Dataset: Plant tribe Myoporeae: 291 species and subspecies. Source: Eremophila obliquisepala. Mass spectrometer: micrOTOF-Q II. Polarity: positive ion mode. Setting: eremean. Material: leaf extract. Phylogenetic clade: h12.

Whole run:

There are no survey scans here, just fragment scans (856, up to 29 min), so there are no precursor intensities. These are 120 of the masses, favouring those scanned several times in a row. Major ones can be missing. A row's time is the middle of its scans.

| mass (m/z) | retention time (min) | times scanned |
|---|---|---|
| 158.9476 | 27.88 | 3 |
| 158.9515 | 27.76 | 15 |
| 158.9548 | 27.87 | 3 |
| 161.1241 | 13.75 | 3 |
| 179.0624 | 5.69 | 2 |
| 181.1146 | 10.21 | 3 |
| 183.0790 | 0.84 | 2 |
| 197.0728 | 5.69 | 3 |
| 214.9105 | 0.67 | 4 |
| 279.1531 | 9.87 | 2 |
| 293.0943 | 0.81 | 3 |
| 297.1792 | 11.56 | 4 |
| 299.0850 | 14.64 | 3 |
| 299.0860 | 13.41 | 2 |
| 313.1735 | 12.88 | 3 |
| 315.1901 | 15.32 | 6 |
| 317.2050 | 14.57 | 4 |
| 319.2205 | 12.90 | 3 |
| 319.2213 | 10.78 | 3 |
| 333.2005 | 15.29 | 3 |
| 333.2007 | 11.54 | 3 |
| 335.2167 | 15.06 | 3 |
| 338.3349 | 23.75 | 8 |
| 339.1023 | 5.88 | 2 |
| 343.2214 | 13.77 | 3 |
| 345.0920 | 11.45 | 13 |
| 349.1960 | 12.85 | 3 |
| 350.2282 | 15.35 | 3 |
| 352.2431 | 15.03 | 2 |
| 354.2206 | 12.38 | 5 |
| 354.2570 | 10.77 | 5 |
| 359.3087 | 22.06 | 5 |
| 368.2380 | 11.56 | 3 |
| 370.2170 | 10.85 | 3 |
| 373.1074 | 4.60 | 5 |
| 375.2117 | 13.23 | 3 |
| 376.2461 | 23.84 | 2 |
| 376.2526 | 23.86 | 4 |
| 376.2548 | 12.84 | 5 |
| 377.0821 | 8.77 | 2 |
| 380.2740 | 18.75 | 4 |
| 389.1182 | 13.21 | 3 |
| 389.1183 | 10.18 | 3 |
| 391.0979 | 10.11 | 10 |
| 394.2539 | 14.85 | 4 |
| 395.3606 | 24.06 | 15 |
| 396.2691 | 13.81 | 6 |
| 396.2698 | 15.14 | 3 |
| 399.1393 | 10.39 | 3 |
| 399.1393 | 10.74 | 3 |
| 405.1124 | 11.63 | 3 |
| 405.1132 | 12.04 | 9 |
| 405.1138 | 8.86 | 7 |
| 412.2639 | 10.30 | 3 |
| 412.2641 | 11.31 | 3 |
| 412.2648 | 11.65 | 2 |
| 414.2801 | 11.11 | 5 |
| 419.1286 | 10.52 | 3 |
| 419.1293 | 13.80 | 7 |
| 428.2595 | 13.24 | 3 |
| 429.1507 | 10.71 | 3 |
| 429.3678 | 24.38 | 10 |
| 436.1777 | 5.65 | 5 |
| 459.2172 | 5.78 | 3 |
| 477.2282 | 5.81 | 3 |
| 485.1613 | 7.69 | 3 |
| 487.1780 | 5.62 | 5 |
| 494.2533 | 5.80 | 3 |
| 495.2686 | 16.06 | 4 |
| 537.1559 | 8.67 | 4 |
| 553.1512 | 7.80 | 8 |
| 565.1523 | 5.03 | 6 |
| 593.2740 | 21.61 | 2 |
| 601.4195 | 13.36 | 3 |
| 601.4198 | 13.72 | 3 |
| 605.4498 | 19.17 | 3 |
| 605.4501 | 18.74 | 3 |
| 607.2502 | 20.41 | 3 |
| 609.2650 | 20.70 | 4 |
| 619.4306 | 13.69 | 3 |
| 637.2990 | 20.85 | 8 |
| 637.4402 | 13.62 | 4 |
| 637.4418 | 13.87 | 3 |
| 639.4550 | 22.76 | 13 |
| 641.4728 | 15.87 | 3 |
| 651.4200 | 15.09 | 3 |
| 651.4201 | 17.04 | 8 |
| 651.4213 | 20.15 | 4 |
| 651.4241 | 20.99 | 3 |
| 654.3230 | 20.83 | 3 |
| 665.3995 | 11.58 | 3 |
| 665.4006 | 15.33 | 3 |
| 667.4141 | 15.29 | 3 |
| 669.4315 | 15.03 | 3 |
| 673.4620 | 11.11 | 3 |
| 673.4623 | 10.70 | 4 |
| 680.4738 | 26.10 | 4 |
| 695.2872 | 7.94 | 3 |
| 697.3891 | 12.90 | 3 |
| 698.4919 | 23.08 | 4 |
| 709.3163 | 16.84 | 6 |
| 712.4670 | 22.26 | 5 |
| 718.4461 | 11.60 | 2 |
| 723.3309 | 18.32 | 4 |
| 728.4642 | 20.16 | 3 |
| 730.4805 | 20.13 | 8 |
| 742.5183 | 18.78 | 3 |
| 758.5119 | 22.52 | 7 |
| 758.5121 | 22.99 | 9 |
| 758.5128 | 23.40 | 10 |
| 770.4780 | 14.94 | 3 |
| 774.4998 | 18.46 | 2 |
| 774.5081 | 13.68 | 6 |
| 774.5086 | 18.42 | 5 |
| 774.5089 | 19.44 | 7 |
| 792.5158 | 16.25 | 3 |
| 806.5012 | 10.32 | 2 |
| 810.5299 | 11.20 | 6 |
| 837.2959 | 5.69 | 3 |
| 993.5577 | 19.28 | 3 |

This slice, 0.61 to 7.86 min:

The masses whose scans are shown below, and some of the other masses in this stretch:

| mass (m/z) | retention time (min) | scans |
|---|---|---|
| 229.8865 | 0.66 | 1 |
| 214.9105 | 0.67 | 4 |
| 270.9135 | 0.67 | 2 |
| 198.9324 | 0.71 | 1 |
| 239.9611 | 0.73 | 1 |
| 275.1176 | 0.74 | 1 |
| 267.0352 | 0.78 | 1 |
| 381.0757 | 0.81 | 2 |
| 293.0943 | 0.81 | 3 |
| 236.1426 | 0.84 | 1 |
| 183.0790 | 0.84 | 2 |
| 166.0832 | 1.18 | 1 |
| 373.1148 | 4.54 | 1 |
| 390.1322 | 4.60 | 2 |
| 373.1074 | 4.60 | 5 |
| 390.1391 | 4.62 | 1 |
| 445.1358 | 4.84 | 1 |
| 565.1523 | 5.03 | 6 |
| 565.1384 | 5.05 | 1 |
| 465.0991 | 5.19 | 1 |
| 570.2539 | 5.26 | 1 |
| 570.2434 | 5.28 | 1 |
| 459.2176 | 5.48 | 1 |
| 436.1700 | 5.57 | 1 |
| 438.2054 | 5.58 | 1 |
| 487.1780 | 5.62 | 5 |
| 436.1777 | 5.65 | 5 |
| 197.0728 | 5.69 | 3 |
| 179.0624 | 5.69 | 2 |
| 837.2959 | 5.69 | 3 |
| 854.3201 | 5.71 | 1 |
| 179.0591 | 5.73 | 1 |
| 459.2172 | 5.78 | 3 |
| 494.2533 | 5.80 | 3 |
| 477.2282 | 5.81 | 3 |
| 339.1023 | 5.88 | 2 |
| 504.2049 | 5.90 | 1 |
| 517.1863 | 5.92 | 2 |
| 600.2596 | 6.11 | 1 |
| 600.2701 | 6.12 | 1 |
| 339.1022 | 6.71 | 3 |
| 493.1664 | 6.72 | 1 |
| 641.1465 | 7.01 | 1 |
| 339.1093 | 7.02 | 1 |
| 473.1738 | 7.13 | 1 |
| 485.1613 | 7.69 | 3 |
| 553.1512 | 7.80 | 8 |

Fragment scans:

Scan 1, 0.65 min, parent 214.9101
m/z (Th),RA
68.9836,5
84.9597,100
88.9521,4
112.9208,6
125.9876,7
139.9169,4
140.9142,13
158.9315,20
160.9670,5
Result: Reads as inorganic or metal-containing ion.

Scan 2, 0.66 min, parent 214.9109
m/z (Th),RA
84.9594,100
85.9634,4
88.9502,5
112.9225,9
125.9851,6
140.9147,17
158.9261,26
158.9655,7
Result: Reads as inorganic or metal-containing ion.

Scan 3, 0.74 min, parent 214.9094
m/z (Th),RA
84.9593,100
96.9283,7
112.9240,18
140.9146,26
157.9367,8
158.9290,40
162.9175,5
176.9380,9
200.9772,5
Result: Reads as inorganic or metal-containing ion.

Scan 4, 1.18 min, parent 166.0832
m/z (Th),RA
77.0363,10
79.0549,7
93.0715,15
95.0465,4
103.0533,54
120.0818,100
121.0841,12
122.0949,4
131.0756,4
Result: C9H12NO2+; most likely C9H11NO2 as [M+H]+. No structure assigned.
Possible structures for C9H11NO2 [M+H]+ (probability):
- Phenylalanine, NC(Cc1ccccc1)C(=O)O 29%
- none of these 71%
Assigned peaks:
- 122.0949 C8H12N+ (CO2 lost)
- 120.0818 C8H10N+ (CH2O2 lost)
- 103.0533 C8H7+ (CH5NO2 lost)
- 93.0715 C7H9+ (C2H3NO2 lost)
- 79.0549 C6H7+ (C3H5NO2 lost)

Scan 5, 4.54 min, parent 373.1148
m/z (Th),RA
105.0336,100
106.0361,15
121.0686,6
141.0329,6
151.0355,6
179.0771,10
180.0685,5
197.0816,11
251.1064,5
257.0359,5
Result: Best ion formula, uncertain: C16H21O10+.
Possible structures for C16H20O10 [M+H]+ (probability):
- O=C(OCC(O)COC1OC(C(=O)O)C(O)C(O)C1O)c1ccccc1 17%
- none of these 83%
Assigned peaks:
- 197.0816 C10H13O4+
- 105.0336 C7H5O+

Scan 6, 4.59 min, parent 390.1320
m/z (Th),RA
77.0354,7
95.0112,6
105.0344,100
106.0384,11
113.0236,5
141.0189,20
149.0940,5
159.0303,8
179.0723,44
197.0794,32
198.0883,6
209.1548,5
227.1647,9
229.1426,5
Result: Reads as metal adduct ion.

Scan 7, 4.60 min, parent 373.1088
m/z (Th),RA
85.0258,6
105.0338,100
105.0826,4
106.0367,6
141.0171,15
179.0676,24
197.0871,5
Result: [M+H]+ of C16H20O10; a weak lead is O=C(OCC(O)COC1OC(C(=O)O)C(O)C(O)C1O)c1ccccc1 or something close to it. Likely class: Organooxygen compounds.
Assigned peaks:
- 141.0171 C6H5O4+
- 105.0338 C7H5O+

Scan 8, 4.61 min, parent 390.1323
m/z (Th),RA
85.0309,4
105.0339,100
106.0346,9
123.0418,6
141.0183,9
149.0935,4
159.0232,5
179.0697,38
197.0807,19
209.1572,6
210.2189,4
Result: Comes out with scan 7, and the two masses fit one molecule, C16H20O10, as [M+H]+ there and [M+NH4]+ here. Without that clue: Reads as metal adduct ion.

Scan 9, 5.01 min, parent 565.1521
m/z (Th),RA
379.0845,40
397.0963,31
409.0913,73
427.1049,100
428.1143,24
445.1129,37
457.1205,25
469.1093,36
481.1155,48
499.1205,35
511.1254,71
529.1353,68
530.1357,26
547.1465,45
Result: [M+H]+ of C26H28O14: Isoschaftoside, O=c1cc(-c2ccc(O)cc2)oc2c(C3OC(CO)C(O)C(O)C3O)c(O)c(C3OCC(O)C(O)C3O)c(O)c12, or an isomer much like it. Likely class: Flavonoids.
Possible structures for C26H28O14 [M+H]+ (probability):
- Isoschaftoside, O=c1cc(-c2ccc(O)cc2)oc2c(C3OC(CO)C(O)C(O)C3O)c(O)c(C3OCC(O)C(O)C3O)c(O)c12 27%
- Schaftoside, O=c1cc(-c2ccc(O)cc2)oc2c(C3OCC(O)C(O)C3O)c(O)c(C3OC(CO)C(O)C(O)C3O)c(O)c12 25%
- none of these 48%
Assigned peaks:
- 547.1465 C26H27O13+ (H2O lost)
- 529.1353 C26H25O12+ (2 H2O lost)
- 511.1254 C26H23O11+ (3 H2O lost)
- 499.1205 C25H23O11+
- 481.1155 C25H21O10+
- 469.1093 C24H21O10+
- 445.1129 C22H21O10+
- 397.0963 C14H21O13+
- 379.0845 C14H19O12+

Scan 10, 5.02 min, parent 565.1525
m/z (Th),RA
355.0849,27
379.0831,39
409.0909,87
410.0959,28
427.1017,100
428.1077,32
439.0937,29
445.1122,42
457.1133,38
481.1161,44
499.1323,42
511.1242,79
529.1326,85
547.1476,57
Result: C26H29O14+; most likely C26H28O14 as [M+H]+. No structure assigned. Likely class: Flavonoids. A better scan would help confirm this.
Assigned peaks:
- 547.1476 C26H27O13+ (H2O lost)
- 529.1326 C26H25O12+ (2 H2O lost)
- 511.1242 C26H23O11+ (3 H2O lost)
- 481.1161 C25H21O10+
- 457.1133 C23H21O10+
- 445.1122 C22H21O10+
- 427.1017 C22H19O9+
- 379.0831 C14H19O12+

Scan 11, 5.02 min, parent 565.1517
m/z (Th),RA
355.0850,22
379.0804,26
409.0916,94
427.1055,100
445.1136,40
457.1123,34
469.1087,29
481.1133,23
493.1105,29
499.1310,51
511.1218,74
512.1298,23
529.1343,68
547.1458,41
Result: C26H29O14+; most likely C26H28O14 as [M+H]+. No structure assigned. Likely class: Flavonoids. A better scan would help confirm this.
Assigned peaks:
- 547.1458 C26H27O13+ (H2O lost)
- 529.1343 C26H25O12+ (2 H2O lost)
- 511.1218 C26H23O11+ (3 H2O lost)
- 493.1105 C26H21O10+
- 481.1133 C25H21O10+
- 469.1087 C24H21O10+
- 457.1123 C23H21O10+
- 445.1136 C22H21O10+

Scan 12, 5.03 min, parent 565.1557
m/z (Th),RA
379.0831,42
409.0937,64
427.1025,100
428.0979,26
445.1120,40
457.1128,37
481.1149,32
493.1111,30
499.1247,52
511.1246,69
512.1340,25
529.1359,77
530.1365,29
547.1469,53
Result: [M+H]+ of C26H28O14; a weak lead is Isoschaftoside, O=c1cc(-c2ccc(O)cc2)oc2c(C3OC(CO)C(O)C(O)C3O)c(O)c(C3OCC(O)C(O)C3O)c(O)c12 or something close to it. Likely class: Flavonoids.
Assigned peaks:
- 547.1469 C26H27O13+ (H2O lost)
- 529.1359 C26H25O12+ (2 H2O lost)
- 511.1246 C26H23O11+ (3 H2O lost)
- 499.1247 C25H23O11+
- 493.1111 C26H21O10+
- 481.1149 C25H21O10+
- 457.1128 C23H21O10+
- 445.1120 C22H21O10+
- 427.1025 C22H19O9+
- 409.0937 C15H21O13+
- 379.0831 C14H19O12+

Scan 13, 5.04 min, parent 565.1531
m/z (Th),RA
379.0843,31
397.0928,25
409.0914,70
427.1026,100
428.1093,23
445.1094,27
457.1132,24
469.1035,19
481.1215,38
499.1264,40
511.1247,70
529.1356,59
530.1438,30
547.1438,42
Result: [M+H]+ of C26H28O14: Isoschaftoside, O=c1cc(-c2ccc(O)cc2)oc2c(C3OC(CO)C(O)C(O)C3O)c(O)c(C3OCC(O)C(O)C3O)c(O)c12, or an isomer much like it. Likely class: Flavonoids.
Possible structures for C26H28O14 [M+H]+ (probability):
- Isoschaftoside, O=c1cc(-c2ccc(O)cc2)oc2c(C3OC(CO)C(O)C(O)C3O)c(O)c(C3OCC(O)C(O)C3O)c(O)c12 27%
- Schaftoside, O=c1cc(-c2ccc(O)cc2)oc2c(C3OCC(O)C(O)C3O)c(O)c(C3OC(CO)C(O)C(O)C3O)c(O)c12 25%
- none of these 48%
Assigned peaks:
- 547.1438 C26H27O13+ (H2O lost)
- 529.1356 C26H25O12+ (2 H2O lost)
- 511.1247 C26H23O11+ (3 H2O lost)
- 499.1264 C25H23O11+
- 457.1132 C23H21O10+
- 445.1094 C22H21O10+
- 427.1026 C22H19O9+
- 379.0843 C14H19O12+

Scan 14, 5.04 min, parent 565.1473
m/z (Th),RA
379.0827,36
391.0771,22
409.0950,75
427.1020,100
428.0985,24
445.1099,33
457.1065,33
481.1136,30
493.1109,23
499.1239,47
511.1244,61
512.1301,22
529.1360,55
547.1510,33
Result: [M+H]+ of C26H28O14: Isoschaftoside, O=c1cc(-c2ccc(O)cc2)oc2c(C3OC(CO)C(O)C(O)C3O)c(O)c(C3OCC(O)C(O)C3O)c(O)c12, or an isomer much like it. Likely class: Flavonoids.
Possible structures for C26H28O14 [M+H]+ (probability):
- Isoschaftoside, O=c1cc(-c2ccc(O)cc2)oc2c(C3OC(CO)C(O)C(O)C3O)c(O)c(C3OCC(O)C(O)C3O)c(O)c12 27%
- Schaftoside, O=c1cc(-c2ccc(O)cc2)oc2c(C3OCC(O)C(O)C3O)c(O)c(C3OC(CO)C(O)C(O)C3O)c(O)c12 25%
- none of these 48%
Assigned peaks:
- 529.1360 C26H25O12+ (2 H2O lost)
- 511.1244 C26H23O11+ (3 H2O lost)
- 499.1239 C25H23O11+
- 493.1109 C26H21O10+
- 481.1136 C25H21O10+
- 445.1099 C22H21O10+
- 427.1020 C22H19O9+
- 409.0950 C15H21O13+
- 379.0827 C14H19O12+

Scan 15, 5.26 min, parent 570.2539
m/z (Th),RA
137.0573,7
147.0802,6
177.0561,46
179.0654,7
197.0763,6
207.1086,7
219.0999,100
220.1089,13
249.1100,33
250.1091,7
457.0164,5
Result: Best ion formula, uncertain: C27H40NO12+.
Possible structures for C27H36O12 [M+NH4]+ (probability):
- COc1cc2c(cc1OC1OC(CO)C(O)C(O)C1O)C(c1cc(OC)c(O)c(OC)c1)C(CO)C(CO)C2 9%
- COc1cc(C2c3c(cc(OC)c(OC4OCC(O)C(O)C4O)c3OC)CC(CO)C2CO)cc(OC)c1O 3%
- Lyoniside, COc1cc(C2c3c(cc(OC)c(O)c3OC)CC(CO)C2COC2OCC(O)C(O)C2O)cc(OC)c1O 3%
- none of these 85%
Assigned peaks:
- 250.1091 C13H16NO4+
- 249.1100 C14H17O4+
- 219.0999 C13H15O3+
- 177.0561 C10H9O3+
- 147.0802 C10H11O+

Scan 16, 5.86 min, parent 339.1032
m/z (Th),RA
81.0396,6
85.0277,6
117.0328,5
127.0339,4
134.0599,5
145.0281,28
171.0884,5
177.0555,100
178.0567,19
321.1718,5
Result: Best ion formula, uncertain: C16H19O8+. Likely class: Cinnamic acids and derivatives.
Assigned peaks:
- 177.0555 C10H9O3+
- 145.0281 C9H5O2+
- 117.0328 C8H5O+
- 85.0277 C4H5O2+

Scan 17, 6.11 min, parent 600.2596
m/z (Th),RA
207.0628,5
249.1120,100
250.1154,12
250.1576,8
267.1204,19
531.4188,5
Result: [M+NH4]+ of C28H38O13; a weak lead is Lyoniresinol 9'-glucoside, COc1cc(C2c3c(cc(OC)c(O)c3OC)CC(CO)C2COC2OC(CO)C(O)C(O)C2O)cc(OC)c1O or something close to it. Likely class: Lignan glycosides. A better scan would help confirm this.
Assigned peaks:
- 267.1204 C14H19O5+
- 250.1576 C18H20N+
- 249.1120 C14H17O4+
- 207.0628 C11H11O4+

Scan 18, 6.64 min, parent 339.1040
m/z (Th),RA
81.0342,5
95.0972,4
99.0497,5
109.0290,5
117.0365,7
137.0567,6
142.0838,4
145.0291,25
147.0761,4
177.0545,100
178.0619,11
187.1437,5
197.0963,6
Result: Best ion formula, uncertain: C16H19O8+. Likely class: Cinnamic acids and derivatives.
Assigned peaks:
- 197.0963 C14H13O+
- 177.0545 C10H9O3+
- 145.0291 C9H5O2+
- 109.0290 C6H5O2+
- 81.0342 C5H5O+

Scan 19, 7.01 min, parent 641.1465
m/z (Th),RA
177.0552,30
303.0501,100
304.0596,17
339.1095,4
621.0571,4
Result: C31H29O15+; most likely C31H28O15 as [M+H]+. No structure assigned. Likely class: Flavonoids. A better scan would help confirm this.
Possible structures (probability):
- COc1ccc(C=CC(=O)OCC2OC(Oc3cc4oc(-c5ccc(O)c(O)c5)cc(=O)c4c(O)c3O)C(O)C(O)C2O)cc1O as [M+H]+ (in silico) 10%
- Delphinidin 3-feruloylglucoside, COc1cc(C=CC(=O)OCC2OC(Oc3cc4c(O)cc(O)cc4[o+]c3-c3cc(O)c(O)c(O)c3)C(O)C(O)C2O)ccc1O as [M]+ 4%
- none of these 86%
Assigned peaks:
- 339.1095 C16H19O8+
- 303.0501 C15H11O7+
- 177.0552 C10H9O3+

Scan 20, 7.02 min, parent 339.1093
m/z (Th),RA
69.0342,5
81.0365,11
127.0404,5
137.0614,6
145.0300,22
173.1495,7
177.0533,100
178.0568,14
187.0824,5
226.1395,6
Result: [M+H-H2O]+ of C16H20O9; a weak lead is HY-N2723, COc1cc(C=CC(=O)OCC2OC(O)C(O)C(O)C2O)ccc1O or something close to it. Likely class: Cinnamic acids and derivatives.
Possible structures for C16H20O9 [M+H-H2O]+ (probability):
- HY-N2723, COc1cc(C=CC(=O)OCC2OC(O)C(O)C(O)C2O)ccc1O 9%
- Feruloyl Hexoside, COc1cc(C=CC(=O)OC2OC(CO)C(O)C(O)C2O)ccc1O 9%
- none of these 82%
Assigned peaks:
- 177.0533 C10H9O3+
- 145.0300 C9H5O2+
- 137.0614 C8H9O2+
- 127.0404 C6H7O3+
- 69.0342 C4H5O+

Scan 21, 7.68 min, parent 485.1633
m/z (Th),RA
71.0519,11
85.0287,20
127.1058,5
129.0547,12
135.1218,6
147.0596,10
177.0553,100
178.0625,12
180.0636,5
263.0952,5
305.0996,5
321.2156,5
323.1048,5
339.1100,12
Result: Composition C22H29O12+; not identified further.
Assigned peaks:
- 339.1100 C16H19O8+
- 305.0996 C16H17O6+
- 177.0553 C10H9O3+
- 129.0547 C6H9O3+
- 85.0287 C4H5O2+

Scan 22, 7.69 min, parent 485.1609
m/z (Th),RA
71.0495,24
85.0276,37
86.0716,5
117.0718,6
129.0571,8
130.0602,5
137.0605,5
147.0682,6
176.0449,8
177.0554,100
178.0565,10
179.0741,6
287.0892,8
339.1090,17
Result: Composition C22H29O12+; not identified further.
Assigned peaks:
- 339.1090 C16H19O8+
- 287.0892 C16H15O5+
- 177.0554 C10H9O3+
- 137.0605 C8H9O2+
- 85.0276 C4H5O2+
- 71.0495 C4H7O+

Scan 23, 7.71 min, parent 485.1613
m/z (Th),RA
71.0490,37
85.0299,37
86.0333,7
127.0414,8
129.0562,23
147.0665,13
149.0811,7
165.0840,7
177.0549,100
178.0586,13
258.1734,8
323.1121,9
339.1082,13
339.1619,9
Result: Composition C22H29O12+; not identified further.
Assigned peaks:
- 339.1082 C16H19O8+
- 323.1121 C16H19O7+
- 177.0549 C10H9O3+
- 149.0811 C6H13O4+
- 147.0665 C6H11O4+
- 129.0562 C6H9O3+
- 85.0299 C4H5O2+
- 71.0490 C4H7O+

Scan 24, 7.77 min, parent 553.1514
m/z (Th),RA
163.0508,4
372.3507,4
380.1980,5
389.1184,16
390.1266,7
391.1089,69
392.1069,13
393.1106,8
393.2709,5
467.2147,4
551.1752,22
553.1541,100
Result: Best ion formula, uncertain: C23H30NaO14+. This ion alone may not settle the call.
Assigned peaks:
- 553.1541 C23H30NaO14+ (precursor)
- 391.1089 C12H23O14+

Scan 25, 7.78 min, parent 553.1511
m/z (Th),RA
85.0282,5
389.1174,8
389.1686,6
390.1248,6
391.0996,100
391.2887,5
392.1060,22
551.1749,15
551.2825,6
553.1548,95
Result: Composition C23H30NaO14+; not identified further. This ion alone may not settle the call.
Assigned peaks:
- 553.1548 C23H30NaO14+ (precursor)
- 391.0996 C17H20NaO9+
- 389.1174 C18H22NaO8+
- 85.0282 C4H5O2+

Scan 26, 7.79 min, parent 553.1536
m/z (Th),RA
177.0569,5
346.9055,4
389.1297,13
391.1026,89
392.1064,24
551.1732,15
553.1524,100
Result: Best ion formula, uncertain: C25H29O14+.
Possible structures for C25H28O14 [M+H]+ (probability):
- 6-Hydroxymyricetin 3,6,3',5'-tetramethyl ether 7-glucoside, COc1cc(-c2oc3cc(OC4OC(CO)C(O)C(O)C4O)c(OC)c(O)c3c(=O)c2OC)cc(OC)c1O 38%
- none of these 62%
Assigned peaks:
- 553.1524 C25H29O14+ (precursor)
- 391.1026 C19H19O9+

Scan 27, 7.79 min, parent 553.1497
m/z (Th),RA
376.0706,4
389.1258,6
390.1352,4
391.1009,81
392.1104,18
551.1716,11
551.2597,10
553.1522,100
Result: Best ion formula, uncertain: C25H29O14+.
Possible structures for C25H28O14 [M+H]+ (probability):
- 6-Hydroxymyricetin 3,6,3',5'-tetramethyl ether 7-glucoside, COc1cc(-c2oc3cc(OC4OC(CO)C(O)C(O)C4O)c(OC)c(O)c3c(=O)c2OC)cc(OC)c1O 38%
- none of these 62%
Assigned peaks:
- 553.1522 C25H29O14+ (precursor)
- 391.1009 C19H19O9+

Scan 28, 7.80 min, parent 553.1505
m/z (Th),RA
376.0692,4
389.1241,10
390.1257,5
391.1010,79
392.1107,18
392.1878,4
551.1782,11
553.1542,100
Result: Best ion formula, uncertain: C25H29O14+.
Possible structures for C25H28O14 [M+H]+ (probability):
- 6-Hydroxymyricetin 3,6,3',5'-tetramethyl ether 7-glucoside, COc1cc(-c2oc3cc(OC4OC(CO)C(O)C(O)C4O)c(OC)c(O)c3c(=O)c2OC)cc(OC)c1O 38%
- none of these 62%
Assigned peaks:
- 553.1542 C25H29O14+ (precursor)
- 391.1010 C19H19O9+

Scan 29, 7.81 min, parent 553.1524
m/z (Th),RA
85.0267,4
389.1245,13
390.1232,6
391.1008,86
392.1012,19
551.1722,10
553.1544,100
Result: Best ion formula, uncertain: C25H29O14+.
Possible structures for C25H28O14 [M+H]+ (probability):
- 6-Hydroxymyricetin 3,6,3',5'-tetramethyl ether 7-glucoside, COc1cc(-c2oc3cc(OC4OC(CO)C(O)C(O)C4O)c(OC)c(O)c3c(=O)c2OC)cc(OC)c1O 38%
- none of these 62%
Assigned peaks:
- 553.1544 C25H29O14+ (precursor)
- 391.1008 C19H19O9+
- 85.0267 C4H5O2+

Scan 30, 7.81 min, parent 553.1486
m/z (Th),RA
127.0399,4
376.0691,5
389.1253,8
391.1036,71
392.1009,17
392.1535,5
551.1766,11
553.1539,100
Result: Best ion formula, uncertain: C25H29O14+.
Possible structures for C25H28O14 [M+H]+ (probability):
- 6-Hydroxymyricetin 3,6,3',5'-tetramethyl ether 7-glucoside, COc1cc(-c2oc3cc(OC4OC(CO)C(O)C(O)C4O)c(OC)c(O)c3c(=O)c2OC)cc(OC)c1O 38%
- none of these 62%
Assigned peaks:
- 553.1539 C25H29O14+ (precursor)
- 391.1036 C19H19O9+
- 127.0399 C6H7O3+

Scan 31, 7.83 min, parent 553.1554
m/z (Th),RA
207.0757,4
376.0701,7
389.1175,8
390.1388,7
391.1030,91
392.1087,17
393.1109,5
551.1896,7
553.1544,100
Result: Best ion formula, uncertain: C25H29O14+.
Possible structures for C25H28O14 [M+H]+ (probability):
- 6-Hydroxymyricetin 3,6,3',5'-tetramethyl ether 7-glucoside, COc1cc(-c2oc3cc(OC4OC(CO)C(O)C(O)C4O)c(OC)c(O)c3c(=O)c2OC)cc(OC)c1O 38%
- none of these 62%
Assigned peaks:
- 553.1544 C25H29O14+ (precursor)
- 391.1030 C19H19O9+

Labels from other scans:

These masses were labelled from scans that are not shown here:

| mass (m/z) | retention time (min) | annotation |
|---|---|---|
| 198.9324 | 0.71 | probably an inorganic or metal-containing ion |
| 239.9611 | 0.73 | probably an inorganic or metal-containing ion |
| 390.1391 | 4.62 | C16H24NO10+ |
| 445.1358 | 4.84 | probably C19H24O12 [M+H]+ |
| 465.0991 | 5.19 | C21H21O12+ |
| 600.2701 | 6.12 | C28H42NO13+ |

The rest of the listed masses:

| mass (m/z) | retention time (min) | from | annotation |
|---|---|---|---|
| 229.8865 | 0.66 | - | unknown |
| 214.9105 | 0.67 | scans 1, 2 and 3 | probably an inorganic or metal-containing ion |
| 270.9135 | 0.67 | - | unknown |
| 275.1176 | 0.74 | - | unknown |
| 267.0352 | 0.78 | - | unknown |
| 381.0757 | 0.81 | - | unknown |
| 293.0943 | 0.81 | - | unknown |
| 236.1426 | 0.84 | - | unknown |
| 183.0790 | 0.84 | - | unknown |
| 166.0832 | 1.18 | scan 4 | probably C9H11NO2 [M+H]+ |
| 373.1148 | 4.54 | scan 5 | tentatively C16H21O10+ |
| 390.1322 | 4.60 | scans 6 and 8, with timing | probably [M+NH4]+ of the molecule that gives 373.1074 (tentatively O=C(OCC(O)COC1OC(C(=O)O)C(O)C(O)C1O)c1ccccc1 or an isomer) |
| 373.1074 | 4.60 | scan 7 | tentatively O=C(OCC(O)COC1OC(C(=O)O)C(O)C(O)C1O)c1ccccc1 or an isomer, C16H20O10 [M+H]+ |
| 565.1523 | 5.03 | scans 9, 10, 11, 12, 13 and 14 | Isoschaftoside or an isomer, C26H28O14 [M+H]+ |
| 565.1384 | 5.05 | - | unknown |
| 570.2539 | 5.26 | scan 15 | tentatively C27H40NO12+ |
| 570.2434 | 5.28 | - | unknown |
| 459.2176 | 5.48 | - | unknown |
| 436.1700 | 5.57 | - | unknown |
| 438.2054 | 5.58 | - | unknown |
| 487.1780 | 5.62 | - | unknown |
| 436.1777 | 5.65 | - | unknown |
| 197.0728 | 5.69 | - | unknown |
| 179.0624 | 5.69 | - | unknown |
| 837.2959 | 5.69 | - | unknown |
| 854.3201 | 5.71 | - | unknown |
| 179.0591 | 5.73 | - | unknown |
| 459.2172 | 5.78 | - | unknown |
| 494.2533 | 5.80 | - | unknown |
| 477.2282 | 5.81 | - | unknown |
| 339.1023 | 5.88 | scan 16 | tentatively C16H19O8+ |
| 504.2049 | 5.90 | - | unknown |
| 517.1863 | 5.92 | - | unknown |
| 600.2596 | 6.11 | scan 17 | tentatively Lyoniresinol 9'-glucoside or an isomer, C28H38O13 [M+NH4]+ |
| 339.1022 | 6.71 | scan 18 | tentatively C16H19O8+ |
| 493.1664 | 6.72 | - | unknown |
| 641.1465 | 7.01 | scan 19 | probably C31H28O15 [M+H]+ |
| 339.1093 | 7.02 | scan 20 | tentatively HY-N2723 or an isomer, C16H20O9 [M+H-H2O]+ |
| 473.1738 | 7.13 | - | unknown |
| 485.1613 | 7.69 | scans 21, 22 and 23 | C22H29O12+ |
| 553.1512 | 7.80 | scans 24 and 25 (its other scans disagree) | tentatively C23H30NaO14+ |

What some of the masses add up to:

- At 4.60 min, 2 masses probably come from one molecule, tentatively O=C(OCC(O)COC1OC(C(=O)O)C(O)C(O)C1O)c1ccccc1 or an isomer (C16H20O10): 373.1074 [M+H]+ and 390.1322 [M+NH4]+.